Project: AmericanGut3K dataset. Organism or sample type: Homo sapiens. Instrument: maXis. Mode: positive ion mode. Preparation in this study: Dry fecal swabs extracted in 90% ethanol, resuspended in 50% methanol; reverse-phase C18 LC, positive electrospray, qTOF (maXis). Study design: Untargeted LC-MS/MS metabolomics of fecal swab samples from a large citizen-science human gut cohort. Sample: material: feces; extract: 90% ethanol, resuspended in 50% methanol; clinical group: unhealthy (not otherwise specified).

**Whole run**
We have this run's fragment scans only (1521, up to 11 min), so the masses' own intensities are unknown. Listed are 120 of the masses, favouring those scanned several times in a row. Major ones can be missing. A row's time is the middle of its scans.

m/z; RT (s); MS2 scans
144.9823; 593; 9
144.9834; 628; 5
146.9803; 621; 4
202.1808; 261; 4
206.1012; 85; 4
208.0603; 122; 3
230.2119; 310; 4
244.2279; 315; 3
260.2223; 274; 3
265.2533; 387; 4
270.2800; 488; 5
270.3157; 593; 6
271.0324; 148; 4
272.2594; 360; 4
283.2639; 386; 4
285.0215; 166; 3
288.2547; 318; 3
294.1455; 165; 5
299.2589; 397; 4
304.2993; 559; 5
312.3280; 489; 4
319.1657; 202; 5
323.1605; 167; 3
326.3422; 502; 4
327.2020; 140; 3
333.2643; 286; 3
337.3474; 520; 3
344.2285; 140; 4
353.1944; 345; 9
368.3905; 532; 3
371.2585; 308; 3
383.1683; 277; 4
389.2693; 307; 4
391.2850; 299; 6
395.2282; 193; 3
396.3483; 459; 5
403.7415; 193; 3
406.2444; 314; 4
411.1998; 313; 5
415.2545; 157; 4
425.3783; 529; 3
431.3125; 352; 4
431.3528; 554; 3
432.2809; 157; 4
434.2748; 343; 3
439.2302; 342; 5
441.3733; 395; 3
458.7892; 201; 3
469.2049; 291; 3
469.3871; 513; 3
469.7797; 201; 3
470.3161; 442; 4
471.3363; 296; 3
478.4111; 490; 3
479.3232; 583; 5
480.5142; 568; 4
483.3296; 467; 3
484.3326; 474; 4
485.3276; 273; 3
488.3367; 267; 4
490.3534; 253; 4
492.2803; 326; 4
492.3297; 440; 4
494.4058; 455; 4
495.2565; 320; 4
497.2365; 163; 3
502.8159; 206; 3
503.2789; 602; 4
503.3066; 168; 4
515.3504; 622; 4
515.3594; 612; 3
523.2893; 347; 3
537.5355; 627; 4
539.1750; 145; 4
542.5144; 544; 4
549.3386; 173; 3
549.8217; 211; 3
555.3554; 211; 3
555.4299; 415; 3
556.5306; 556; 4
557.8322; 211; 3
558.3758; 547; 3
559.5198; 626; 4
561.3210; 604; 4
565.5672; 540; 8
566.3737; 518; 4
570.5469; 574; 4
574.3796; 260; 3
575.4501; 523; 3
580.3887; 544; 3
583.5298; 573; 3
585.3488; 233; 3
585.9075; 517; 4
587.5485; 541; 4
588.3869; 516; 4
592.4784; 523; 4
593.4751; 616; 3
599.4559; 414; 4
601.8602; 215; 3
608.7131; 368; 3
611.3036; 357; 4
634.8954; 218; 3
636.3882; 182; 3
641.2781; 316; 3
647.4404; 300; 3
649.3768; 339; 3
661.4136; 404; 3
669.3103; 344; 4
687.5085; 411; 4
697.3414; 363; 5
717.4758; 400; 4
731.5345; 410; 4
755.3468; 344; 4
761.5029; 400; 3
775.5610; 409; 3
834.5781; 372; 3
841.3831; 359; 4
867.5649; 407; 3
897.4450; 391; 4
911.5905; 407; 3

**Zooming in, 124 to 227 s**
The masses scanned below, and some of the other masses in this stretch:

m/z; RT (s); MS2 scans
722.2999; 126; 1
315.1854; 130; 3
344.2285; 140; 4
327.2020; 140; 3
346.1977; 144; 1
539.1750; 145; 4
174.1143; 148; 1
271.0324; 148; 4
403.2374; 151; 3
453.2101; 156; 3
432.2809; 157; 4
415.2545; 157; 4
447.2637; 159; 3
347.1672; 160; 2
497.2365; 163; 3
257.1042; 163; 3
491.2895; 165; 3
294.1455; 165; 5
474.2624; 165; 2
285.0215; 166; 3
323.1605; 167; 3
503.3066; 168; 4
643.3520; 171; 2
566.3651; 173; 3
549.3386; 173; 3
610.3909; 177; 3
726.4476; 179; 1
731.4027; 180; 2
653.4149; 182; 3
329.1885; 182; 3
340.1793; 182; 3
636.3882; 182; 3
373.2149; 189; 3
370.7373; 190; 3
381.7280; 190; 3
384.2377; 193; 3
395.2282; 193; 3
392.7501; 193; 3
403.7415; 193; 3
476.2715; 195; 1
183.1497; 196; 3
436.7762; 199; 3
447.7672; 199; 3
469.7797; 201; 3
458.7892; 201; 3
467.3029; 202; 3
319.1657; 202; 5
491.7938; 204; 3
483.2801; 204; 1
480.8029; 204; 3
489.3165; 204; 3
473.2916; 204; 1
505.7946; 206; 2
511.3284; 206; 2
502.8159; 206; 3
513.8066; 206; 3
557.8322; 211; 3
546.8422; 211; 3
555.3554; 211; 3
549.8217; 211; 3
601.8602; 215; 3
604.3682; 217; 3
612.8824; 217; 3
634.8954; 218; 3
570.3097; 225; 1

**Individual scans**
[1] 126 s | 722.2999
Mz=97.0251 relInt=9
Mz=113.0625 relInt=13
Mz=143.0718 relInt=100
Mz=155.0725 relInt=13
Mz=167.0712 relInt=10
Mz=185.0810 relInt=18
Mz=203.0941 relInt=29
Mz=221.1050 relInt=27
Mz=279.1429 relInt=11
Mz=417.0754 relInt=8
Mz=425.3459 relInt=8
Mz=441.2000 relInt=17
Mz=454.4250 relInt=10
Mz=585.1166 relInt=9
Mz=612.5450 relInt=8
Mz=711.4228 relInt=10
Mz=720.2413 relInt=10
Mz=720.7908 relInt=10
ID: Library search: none. No confident formula.

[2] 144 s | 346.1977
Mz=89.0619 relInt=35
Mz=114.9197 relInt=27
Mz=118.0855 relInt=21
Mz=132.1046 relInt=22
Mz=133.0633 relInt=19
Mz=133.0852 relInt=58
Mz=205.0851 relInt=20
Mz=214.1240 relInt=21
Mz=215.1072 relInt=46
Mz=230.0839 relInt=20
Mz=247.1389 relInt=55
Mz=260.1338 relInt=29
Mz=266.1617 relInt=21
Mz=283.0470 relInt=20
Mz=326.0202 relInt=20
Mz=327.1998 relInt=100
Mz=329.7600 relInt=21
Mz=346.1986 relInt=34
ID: Ion formula probably C15H28N3O6+. This scan alone may not settle the call. Some main peaks are unassigned, so the spectrum may be mixed.

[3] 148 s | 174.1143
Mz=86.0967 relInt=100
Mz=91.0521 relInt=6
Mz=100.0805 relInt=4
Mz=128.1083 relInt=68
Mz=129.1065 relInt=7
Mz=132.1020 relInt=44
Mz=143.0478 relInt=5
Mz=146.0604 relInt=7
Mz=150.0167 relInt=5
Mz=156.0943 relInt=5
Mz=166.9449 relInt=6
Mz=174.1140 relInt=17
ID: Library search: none. No confident formula. Precursor loses CH2O2 to 128.1083. Fragments with one fitting formula: 132.1020 C6H14NO2+, 86.0967 C5H12N+.

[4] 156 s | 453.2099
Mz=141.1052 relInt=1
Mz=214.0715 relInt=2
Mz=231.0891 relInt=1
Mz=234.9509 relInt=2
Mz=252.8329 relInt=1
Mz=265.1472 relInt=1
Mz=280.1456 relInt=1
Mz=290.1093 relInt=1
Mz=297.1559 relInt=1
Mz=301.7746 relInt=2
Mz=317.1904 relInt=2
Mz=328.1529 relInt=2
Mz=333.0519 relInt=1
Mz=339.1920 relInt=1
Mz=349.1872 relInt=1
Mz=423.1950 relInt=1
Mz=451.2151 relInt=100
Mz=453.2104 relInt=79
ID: Composition C18H38KO10+; not identified further. Another ion of the same compound would help confirm this.

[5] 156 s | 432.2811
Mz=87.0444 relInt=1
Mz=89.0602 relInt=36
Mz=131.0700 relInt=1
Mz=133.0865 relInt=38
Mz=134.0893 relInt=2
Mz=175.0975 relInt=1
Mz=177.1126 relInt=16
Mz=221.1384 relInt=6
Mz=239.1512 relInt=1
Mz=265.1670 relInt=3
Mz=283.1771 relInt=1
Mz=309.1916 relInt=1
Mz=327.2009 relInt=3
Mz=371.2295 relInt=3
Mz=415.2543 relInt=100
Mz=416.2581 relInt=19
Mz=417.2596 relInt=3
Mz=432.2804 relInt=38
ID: [M+NH4]+ of C18H38O10, probably Nonaethylene glycol, OCCOCCOCCOCCOCCOCCOCCOCCOCCO. Likely class: Organooxygen compounds.
Chance of each structure for C18H38O10 [M+NH4]+: 0.87 Nonaethylene glycol, OCCOCCOCCOCCOCCOCCOCCOCCOCCO; 0.13 something else
Peaks: 432.2804: C18H42NO10+ (precursor); 415.2543: C18H39O10+ (loss of NH3); 221.1384: C10H21O5+; 177.1126: C8H17O4+; 89.0602: C4H9O2+

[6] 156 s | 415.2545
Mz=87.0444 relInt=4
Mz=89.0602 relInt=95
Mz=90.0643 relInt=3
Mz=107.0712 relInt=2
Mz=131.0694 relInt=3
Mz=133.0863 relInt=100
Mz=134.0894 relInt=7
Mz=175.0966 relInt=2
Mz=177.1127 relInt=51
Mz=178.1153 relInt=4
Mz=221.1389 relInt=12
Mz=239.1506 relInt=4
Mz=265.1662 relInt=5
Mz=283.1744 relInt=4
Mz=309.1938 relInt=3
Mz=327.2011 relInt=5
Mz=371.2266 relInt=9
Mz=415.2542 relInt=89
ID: Elutes with scan 5, and together they fit one molecule, C18H38O10, as [M+NH4]+ there and [M+H]+ here. Neutral formula C18H38O10 ([M+H]+); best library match Nonaethylene glycol, SMILES O(CCO)CCOCCOCCOCCOCCOCCOCCOCCO. Belongs to Organooxygen compounds.
Peaks: 415.2542: C18H39O10+ (precursor); 371.2266: C16H35O9+ (loss of C2H4O); 327.2011: C14H31O8+ (loss of C4H8O2); 283.1744: C12H27O7+ (loss of C6H12O3); 221.1389: C10H21O5+ (loss of C8H18O5); 177.1127: C8H17O4+; 175.0966: C8H15O4+; 131.0694: C6H11O3+; 89.0602: C4H9O2+; 87.0444: C4H7O2+

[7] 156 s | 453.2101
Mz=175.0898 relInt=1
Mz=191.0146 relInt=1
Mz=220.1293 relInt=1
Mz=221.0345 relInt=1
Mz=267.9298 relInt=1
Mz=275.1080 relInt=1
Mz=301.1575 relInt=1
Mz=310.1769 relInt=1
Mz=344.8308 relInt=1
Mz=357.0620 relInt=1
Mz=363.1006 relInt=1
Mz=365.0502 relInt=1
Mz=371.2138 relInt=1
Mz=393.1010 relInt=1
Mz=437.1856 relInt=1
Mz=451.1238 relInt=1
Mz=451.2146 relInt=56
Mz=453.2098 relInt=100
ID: Comes out with scan 5, and together they fit one molecule, C18H38O10, as [M+NH4]+ there and [M+K]+ here. The ion is then C18H38KO10+.

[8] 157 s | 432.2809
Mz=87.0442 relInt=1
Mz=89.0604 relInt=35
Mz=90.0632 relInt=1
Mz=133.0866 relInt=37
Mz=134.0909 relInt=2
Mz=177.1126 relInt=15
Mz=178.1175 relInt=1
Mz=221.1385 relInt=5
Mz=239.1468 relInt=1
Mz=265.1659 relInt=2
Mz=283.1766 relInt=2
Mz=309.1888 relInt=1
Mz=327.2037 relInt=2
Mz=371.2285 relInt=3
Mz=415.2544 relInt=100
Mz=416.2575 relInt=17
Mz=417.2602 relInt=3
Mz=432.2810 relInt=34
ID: [M+NH4]+ of C18H38O10, probably Nonaethylene glycol, OCCOCCOCCOCCOCCOCCOCCOCCOCCO. Likely class: Organooxygen compounds.
Chance of each structure for C18H38O10 [M+NH4]+: 0.87 Nonaethylene glycol, OCCOCCOCCOCCOCCOCCOCCOCCOCCO; 0.13 something else
Peaks: 432.2810: C18H42NO10+ (precursor); 415.2544: C18H39O10+ (loss of NH3); 221.1385: C10H21O5+; 177.1126: C8H17O4+; 89.0604: C4H9O2+

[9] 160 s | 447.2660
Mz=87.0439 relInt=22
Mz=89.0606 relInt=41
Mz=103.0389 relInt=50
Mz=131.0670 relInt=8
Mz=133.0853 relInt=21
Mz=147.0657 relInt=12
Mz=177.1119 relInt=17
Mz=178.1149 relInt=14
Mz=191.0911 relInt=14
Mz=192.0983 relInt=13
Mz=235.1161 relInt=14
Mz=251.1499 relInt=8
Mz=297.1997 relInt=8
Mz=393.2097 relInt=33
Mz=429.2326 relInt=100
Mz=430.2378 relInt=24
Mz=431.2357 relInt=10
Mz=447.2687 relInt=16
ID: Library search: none. No confident formula. Fragments with one fitting formula: 103.0389 C4H7O3+, 87.0439 C4H7O2+.

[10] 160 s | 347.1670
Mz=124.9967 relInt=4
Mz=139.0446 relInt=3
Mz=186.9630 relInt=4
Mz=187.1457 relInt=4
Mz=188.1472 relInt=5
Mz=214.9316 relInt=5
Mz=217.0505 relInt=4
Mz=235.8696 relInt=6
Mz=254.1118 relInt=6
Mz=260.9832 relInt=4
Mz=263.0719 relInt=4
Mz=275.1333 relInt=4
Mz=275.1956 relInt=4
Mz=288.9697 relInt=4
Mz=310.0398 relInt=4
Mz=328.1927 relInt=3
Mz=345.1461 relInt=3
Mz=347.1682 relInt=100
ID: Ion formula probably C14H28NaO8+. Another ion of the same compound would help confirm this.

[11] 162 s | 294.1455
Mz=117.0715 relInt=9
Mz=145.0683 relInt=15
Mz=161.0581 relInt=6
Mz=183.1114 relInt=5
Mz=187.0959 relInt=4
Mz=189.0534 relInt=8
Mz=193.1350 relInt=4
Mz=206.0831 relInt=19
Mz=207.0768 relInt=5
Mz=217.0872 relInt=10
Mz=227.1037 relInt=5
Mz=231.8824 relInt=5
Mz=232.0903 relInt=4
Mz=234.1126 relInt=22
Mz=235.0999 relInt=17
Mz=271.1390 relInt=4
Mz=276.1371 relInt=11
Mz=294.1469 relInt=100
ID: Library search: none. No confident formula.

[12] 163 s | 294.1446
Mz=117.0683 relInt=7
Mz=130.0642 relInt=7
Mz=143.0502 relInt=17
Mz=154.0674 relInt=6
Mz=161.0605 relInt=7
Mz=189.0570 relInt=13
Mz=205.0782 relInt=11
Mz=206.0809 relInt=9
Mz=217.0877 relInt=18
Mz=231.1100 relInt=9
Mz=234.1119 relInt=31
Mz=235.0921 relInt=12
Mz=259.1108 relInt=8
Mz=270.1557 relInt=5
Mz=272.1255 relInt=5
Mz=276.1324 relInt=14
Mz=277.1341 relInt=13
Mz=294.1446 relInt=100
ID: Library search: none. No confident formula. Precursor loses H2O to 276.1324. Fragments with one fitting formula: 130.0642 C9H8N+.

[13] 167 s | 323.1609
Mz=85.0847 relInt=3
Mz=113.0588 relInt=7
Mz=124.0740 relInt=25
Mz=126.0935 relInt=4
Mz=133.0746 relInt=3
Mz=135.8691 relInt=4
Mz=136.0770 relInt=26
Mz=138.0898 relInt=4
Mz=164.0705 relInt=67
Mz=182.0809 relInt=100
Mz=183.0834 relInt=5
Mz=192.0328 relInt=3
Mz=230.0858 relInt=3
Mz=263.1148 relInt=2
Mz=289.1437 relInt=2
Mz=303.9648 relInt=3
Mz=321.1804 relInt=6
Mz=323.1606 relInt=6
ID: Ion formula probably C16H23N2O5+. This scan alone may not settle the call.
Peaks: 323.1606: C16H23N2O5+ (precursor); 182.0809: C9H12NO3+ (loss of C7H11NO2); 164.0705: C9H10NO2+ (loss of C7H13NO3); 113.0588: C6H9O2+

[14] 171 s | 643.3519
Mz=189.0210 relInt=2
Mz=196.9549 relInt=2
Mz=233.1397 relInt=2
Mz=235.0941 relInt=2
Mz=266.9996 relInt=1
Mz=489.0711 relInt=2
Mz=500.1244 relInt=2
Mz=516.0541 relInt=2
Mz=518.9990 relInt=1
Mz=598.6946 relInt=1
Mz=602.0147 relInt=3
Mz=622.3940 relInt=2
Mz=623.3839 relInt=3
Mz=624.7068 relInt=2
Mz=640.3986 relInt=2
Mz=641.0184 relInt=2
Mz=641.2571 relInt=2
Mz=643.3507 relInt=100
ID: Ion formula probably C27H56NaO15+. Another ion of the same compound would help confirm this.

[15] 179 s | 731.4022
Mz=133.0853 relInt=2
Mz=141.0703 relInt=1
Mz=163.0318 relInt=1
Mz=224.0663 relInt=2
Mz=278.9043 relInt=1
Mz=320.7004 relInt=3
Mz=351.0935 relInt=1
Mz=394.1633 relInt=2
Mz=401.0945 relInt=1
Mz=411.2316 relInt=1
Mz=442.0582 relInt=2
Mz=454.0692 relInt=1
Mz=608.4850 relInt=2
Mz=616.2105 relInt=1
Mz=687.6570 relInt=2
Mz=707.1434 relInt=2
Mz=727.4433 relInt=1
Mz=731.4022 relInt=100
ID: Ion formula probably C31H64NaO17+. Another ion of the same compound would help confirm this.

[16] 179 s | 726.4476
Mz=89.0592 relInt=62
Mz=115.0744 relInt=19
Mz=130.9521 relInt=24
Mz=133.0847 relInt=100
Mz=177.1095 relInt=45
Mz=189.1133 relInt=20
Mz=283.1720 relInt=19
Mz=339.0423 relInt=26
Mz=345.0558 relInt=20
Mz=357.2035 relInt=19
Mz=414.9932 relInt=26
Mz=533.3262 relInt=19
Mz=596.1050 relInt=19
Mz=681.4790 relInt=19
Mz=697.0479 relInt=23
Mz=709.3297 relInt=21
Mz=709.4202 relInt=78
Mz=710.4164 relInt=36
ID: Ion formula probably C31H68NO17+. This scan alone may not settle the call.

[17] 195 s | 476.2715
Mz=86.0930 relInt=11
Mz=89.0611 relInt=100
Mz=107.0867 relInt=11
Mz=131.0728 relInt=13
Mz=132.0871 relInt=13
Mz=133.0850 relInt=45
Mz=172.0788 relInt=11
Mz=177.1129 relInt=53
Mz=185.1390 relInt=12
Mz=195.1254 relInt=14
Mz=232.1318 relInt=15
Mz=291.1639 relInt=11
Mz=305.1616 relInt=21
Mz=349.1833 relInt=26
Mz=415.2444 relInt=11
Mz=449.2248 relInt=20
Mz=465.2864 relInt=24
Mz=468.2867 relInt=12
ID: Ion formula probably C20H38N5O8+. The call may need more than this one scan.
Peaks: 305.1616: C17H23NO4+•; 291.1639: C11H23N4O5+ (loss of C9H15NO3); 232.1318: C14H18NO2+; 195.1254: C11H17NO2+•; 185.1390: C8H17N4O+; 131.0728: C9H9N+•

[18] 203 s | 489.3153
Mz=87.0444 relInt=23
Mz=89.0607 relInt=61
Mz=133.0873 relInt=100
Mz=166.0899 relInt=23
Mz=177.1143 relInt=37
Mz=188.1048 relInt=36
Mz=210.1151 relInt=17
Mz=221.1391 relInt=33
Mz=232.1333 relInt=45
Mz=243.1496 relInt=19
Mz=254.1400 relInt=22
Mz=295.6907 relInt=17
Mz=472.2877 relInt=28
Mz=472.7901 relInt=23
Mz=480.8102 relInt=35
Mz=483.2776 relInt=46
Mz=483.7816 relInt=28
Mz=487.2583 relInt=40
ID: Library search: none. No confident formula. Precursor loses NH3 to 472.2877. Fragments with one fitting formula: 87.0444 C4H7O2+.

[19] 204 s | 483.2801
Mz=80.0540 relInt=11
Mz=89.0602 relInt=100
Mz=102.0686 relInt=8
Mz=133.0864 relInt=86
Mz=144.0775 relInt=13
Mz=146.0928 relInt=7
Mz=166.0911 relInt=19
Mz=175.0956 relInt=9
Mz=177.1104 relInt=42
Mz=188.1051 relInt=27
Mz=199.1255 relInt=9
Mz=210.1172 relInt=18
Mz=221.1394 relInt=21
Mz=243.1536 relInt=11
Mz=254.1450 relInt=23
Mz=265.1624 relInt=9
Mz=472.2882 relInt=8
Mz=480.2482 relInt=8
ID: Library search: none. No confident formula. Fragments with one fitting formula: 89.0602 C4H9O2+.

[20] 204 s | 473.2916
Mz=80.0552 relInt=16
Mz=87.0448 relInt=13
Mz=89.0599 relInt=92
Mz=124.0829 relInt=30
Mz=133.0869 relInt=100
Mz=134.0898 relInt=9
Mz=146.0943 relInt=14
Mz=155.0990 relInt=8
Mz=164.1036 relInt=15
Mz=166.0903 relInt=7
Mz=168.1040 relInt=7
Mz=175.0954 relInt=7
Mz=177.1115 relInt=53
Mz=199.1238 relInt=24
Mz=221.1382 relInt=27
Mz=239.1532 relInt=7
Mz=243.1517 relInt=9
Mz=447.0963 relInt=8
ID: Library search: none. No confident formula. Fragments with one fitting formula: 89.0599 C4H9O2+, 87.0448 C4H7O2+.

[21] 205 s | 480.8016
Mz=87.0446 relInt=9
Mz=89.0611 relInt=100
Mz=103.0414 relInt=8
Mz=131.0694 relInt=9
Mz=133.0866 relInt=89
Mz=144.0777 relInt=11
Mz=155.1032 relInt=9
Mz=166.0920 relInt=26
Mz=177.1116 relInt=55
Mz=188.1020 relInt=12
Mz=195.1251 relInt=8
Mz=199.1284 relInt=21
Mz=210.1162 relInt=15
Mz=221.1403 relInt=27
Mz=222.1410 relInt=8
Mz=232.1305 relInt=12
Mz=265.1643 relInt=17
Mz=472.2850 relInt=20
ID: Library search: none. No confident formula. Fragments with one fitting formula: 87.0446 C4H7O2+.

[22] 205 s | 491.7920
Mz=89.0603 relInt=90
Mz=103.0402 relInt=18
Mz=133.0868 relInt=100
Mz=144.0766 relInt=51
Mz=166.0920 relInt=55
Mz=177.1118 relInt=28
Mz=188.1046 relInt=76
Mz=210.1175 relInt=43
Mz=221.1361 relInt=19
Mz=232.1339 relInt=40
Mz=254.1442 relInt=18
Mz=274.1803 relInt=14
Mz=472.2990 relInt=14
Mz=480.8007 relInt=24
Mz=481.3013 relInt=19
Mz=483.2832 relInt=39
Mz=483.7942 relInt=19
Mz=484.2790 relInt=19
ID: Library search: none. No confident formula. Fragments with one fitting formula: 89.0603 C4H9O2+.

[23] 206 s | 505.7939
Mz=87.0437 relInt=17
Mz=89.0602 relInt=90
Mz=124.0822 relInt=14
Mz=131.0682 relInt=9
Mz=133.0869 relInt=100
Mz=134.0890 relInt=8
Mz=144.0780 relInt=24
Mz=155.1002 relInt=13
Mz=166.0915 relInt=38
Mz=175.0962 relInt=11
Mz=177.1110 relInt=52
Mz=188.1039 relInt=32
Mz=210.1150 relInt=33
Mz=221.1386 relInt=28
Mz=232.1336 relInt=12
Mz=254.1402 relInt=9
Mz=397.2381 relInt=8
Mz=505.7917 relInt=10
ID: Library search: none. No confident formula. Fragments with one fitting formula: 89.0602 C4H9O2+, 87.0437 C4H7O2+.

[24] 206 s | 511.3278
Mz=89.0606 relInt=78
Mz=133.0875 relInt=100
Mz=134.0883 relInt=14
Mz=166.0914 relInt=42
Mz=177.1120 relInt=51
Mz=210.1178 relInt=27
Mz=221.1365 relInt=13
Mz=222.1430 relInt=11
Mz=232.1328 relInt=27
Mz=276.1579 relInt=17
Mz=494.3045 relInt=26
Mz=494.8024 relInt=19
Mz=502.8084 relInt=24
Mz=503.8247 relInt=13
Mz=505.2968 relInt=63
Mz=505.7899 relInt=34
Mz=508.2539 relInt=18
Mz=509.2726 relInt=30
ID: Ion formula probably C28H47O8+. This scan alone may not settle the call. Some main peaks are unassigned, so the spectrum may be mixed.

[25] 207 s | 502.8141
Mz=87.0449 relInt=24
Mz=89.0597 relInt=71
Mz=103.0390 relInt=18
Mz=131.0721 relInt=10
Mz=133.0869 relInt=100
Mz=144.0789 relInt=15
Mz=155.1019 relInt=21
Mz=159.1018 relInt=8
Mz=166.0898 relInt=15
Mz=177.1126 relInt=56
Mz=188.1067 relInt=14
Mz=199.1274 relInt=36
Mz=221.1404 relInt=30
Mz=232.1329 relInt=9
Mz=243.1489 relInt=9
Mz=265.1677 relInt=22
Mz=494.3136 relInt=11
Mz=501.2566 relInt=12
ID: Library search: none. No confident formula. Fragments with one fitting formula: 159.1018 C8H15O3+, 103.0390 C4H7O3+, 89.0597 C4H9O2+, 87.0449 C4H7O2+.

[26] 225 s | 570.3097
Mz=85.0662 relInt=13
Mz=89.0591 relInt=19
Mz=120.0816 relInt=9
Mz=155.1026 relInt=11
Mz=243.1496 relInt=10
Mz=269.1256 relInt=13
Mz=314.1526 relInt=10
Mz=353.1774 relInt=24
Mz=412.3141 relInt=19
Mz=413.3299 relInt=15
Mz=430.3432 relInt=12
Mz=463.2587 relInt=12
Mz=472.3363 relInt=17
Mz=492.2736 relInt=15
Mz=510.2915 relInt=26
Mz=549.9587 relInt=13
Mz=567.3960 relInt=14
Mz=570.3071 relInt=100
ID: Composition C29H48NO8S+; not identified further. This scan alone may not settle the call.

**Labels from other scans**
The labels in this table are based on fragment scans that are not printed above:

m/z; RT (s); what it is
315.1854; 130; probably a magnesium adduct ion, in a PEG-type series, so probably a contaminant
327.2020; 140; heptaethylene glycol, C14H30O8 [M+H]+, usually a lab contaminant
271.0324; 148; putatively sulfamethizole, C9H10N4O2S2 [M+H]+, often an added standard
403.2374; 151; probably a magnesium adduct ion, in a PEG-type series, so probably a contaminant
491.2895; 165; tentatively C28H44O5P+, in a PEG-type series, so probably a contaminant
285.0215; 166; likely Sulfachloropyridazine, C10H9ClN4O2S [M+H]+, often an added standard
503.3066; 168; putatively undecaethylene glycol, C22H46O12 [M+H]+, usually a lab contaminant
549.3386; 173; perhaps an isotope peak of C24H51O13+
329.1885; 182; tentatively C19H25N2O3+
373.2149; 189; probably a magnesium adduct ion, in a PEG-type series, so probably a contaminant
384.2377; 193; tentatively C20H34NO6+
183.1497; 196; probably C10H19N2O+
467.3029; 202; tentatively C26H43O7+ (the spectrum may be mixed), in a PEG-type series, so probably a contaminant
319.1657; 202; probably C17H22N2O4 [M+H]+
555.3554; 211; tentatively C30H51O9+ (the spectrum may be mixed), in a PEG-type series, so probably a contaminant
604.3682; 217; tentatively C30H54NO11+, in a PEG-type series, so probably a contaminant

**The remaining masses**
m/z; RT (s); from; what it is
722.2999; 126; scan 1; unknown
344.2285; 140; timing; probably [M+NH4]+ of the molecule that gives 327.2020 (heptaethylene glycol), usually a lab contaminant
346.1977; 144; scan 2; tentatively C15H28N3O6+ (the spectrum may be mixed)
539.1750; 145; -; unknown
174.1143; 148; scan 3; unknown
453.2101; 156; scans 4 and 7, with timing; probably [M+K]+ of the molecule that gives 415.2545 (putatively Nonaethylene glycol), usually a lab contaminant
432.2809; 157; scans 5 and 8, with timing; probably [M+NH4]+ of the molecule that gives 415.2545 (putatively Nonaethylene glycol), usually a lab contaminant
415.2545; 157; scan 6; putatively Nonaethylene glycol, C18H38O10 [M+H]+, usually a lab contaminant
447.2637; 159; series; likely a PEG-type polymer or detergent, in a series with steps of C2H4O
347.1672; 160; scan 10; tentatively C14H28NaO8+
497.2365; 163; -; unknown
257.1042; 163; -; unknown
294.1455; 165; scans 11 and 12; unknown
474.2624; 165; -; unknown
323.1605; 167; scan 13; tentatively C16H23N2O5+
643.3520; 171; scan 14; tentatively C27H56NaO15+
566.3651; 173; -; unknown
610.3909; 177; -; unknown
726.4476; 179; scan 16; tentatively C31H68NO17+
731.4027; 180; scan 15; tentatively C31H64NaO17+
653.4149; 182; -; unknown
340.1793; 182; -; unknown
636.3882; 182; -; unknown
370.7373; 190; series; likely a PEG-type polymer or detergent, in a series with steps of C2H4O
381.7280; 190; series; likely a PEG-type polymer or detergent, in a series with steps of C2H4O
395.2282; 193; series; likely a PEG-type polymer or detergent, in a series with steps of C2H4O
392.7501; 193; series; likely a PEG-type polymer or detergent, in a series with steps of C2H4O
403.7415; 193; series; likely a PEG-type polymer or detergent, in a series with steps of C2H4O
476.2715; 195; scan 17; tentatively C20H38N5O8+
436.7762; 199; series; likely a PEG-type polymer or detergent, in a series with steps of C2H4O
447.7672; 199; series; likely a PEG-type polymer or detergent, in a series with steps of C2H4O
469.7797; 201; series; likely a PEG-type polymer or detergent, in a series with steps of C2H4O
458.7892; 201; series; likely a PEG-type polymer or detergent, in a series with steps of C2H4O
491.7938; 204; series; likely a PEG-type polymer or detergent, in a series with steps of C2H4O
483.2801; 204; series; likely a PEG-type polymer or detergent, in a series with steps of C2H4O
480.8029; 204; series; likely a PEG-type polymer or detergent, in a series with steps of C2H4O
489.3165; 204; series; likely a PEG-type polymer or detergent, in a series with steps of C2H4O
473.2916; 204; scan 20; unknown
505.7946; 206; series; likely a PEG-type polymer or detergent, in a series with steps of C2H4O
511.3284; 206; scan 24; tentatively C28H47O8+ (the spectrum may be mixed), in a PEG-type series, so probably a contaminant
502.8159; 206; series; likely a PEG-type polymer or detergent, in a series with steps of C2H4O
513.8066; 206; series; likely a PEG-type polymer or detergent, in a series with steps of C2H4O
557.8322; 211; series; likely a PEG-type polymer or detergent, in a series with steps of C2H4O
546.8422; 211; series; likely a PEG-type polymer or detergent, in a series with steps of C2H4O
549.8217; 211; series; likely a PEG-type polymer or detergent, in a series with steps of C2H4O
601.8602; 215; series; likely a PEG-type polymer or detergent, in a series with steps of C2H4O
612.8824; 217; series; likely a PEG-type polymer or detergent, in a series with steps of C2H4O
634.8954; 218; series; likely a PEG-type polymer or detergent, in a series with steps of C2H4O
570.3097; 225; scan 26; probably C29H48NO8S+

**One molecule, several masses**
- At 140 s, 2 masses probably come from one molecule, heptaethylene glycol (C14H30O8), usually a lab contaminant: 327.2020 [M+H]+ and 344.2285 [M+NH4]+.
- At 157 s, 3 masses probably come from one molecule, putatively Nonaethylene glycol (C18H38O10), usually a lab contaminant: 415.2545 [M+H]+, 432.2809 [M+NH4]+ and 453.2101 [M+K]+.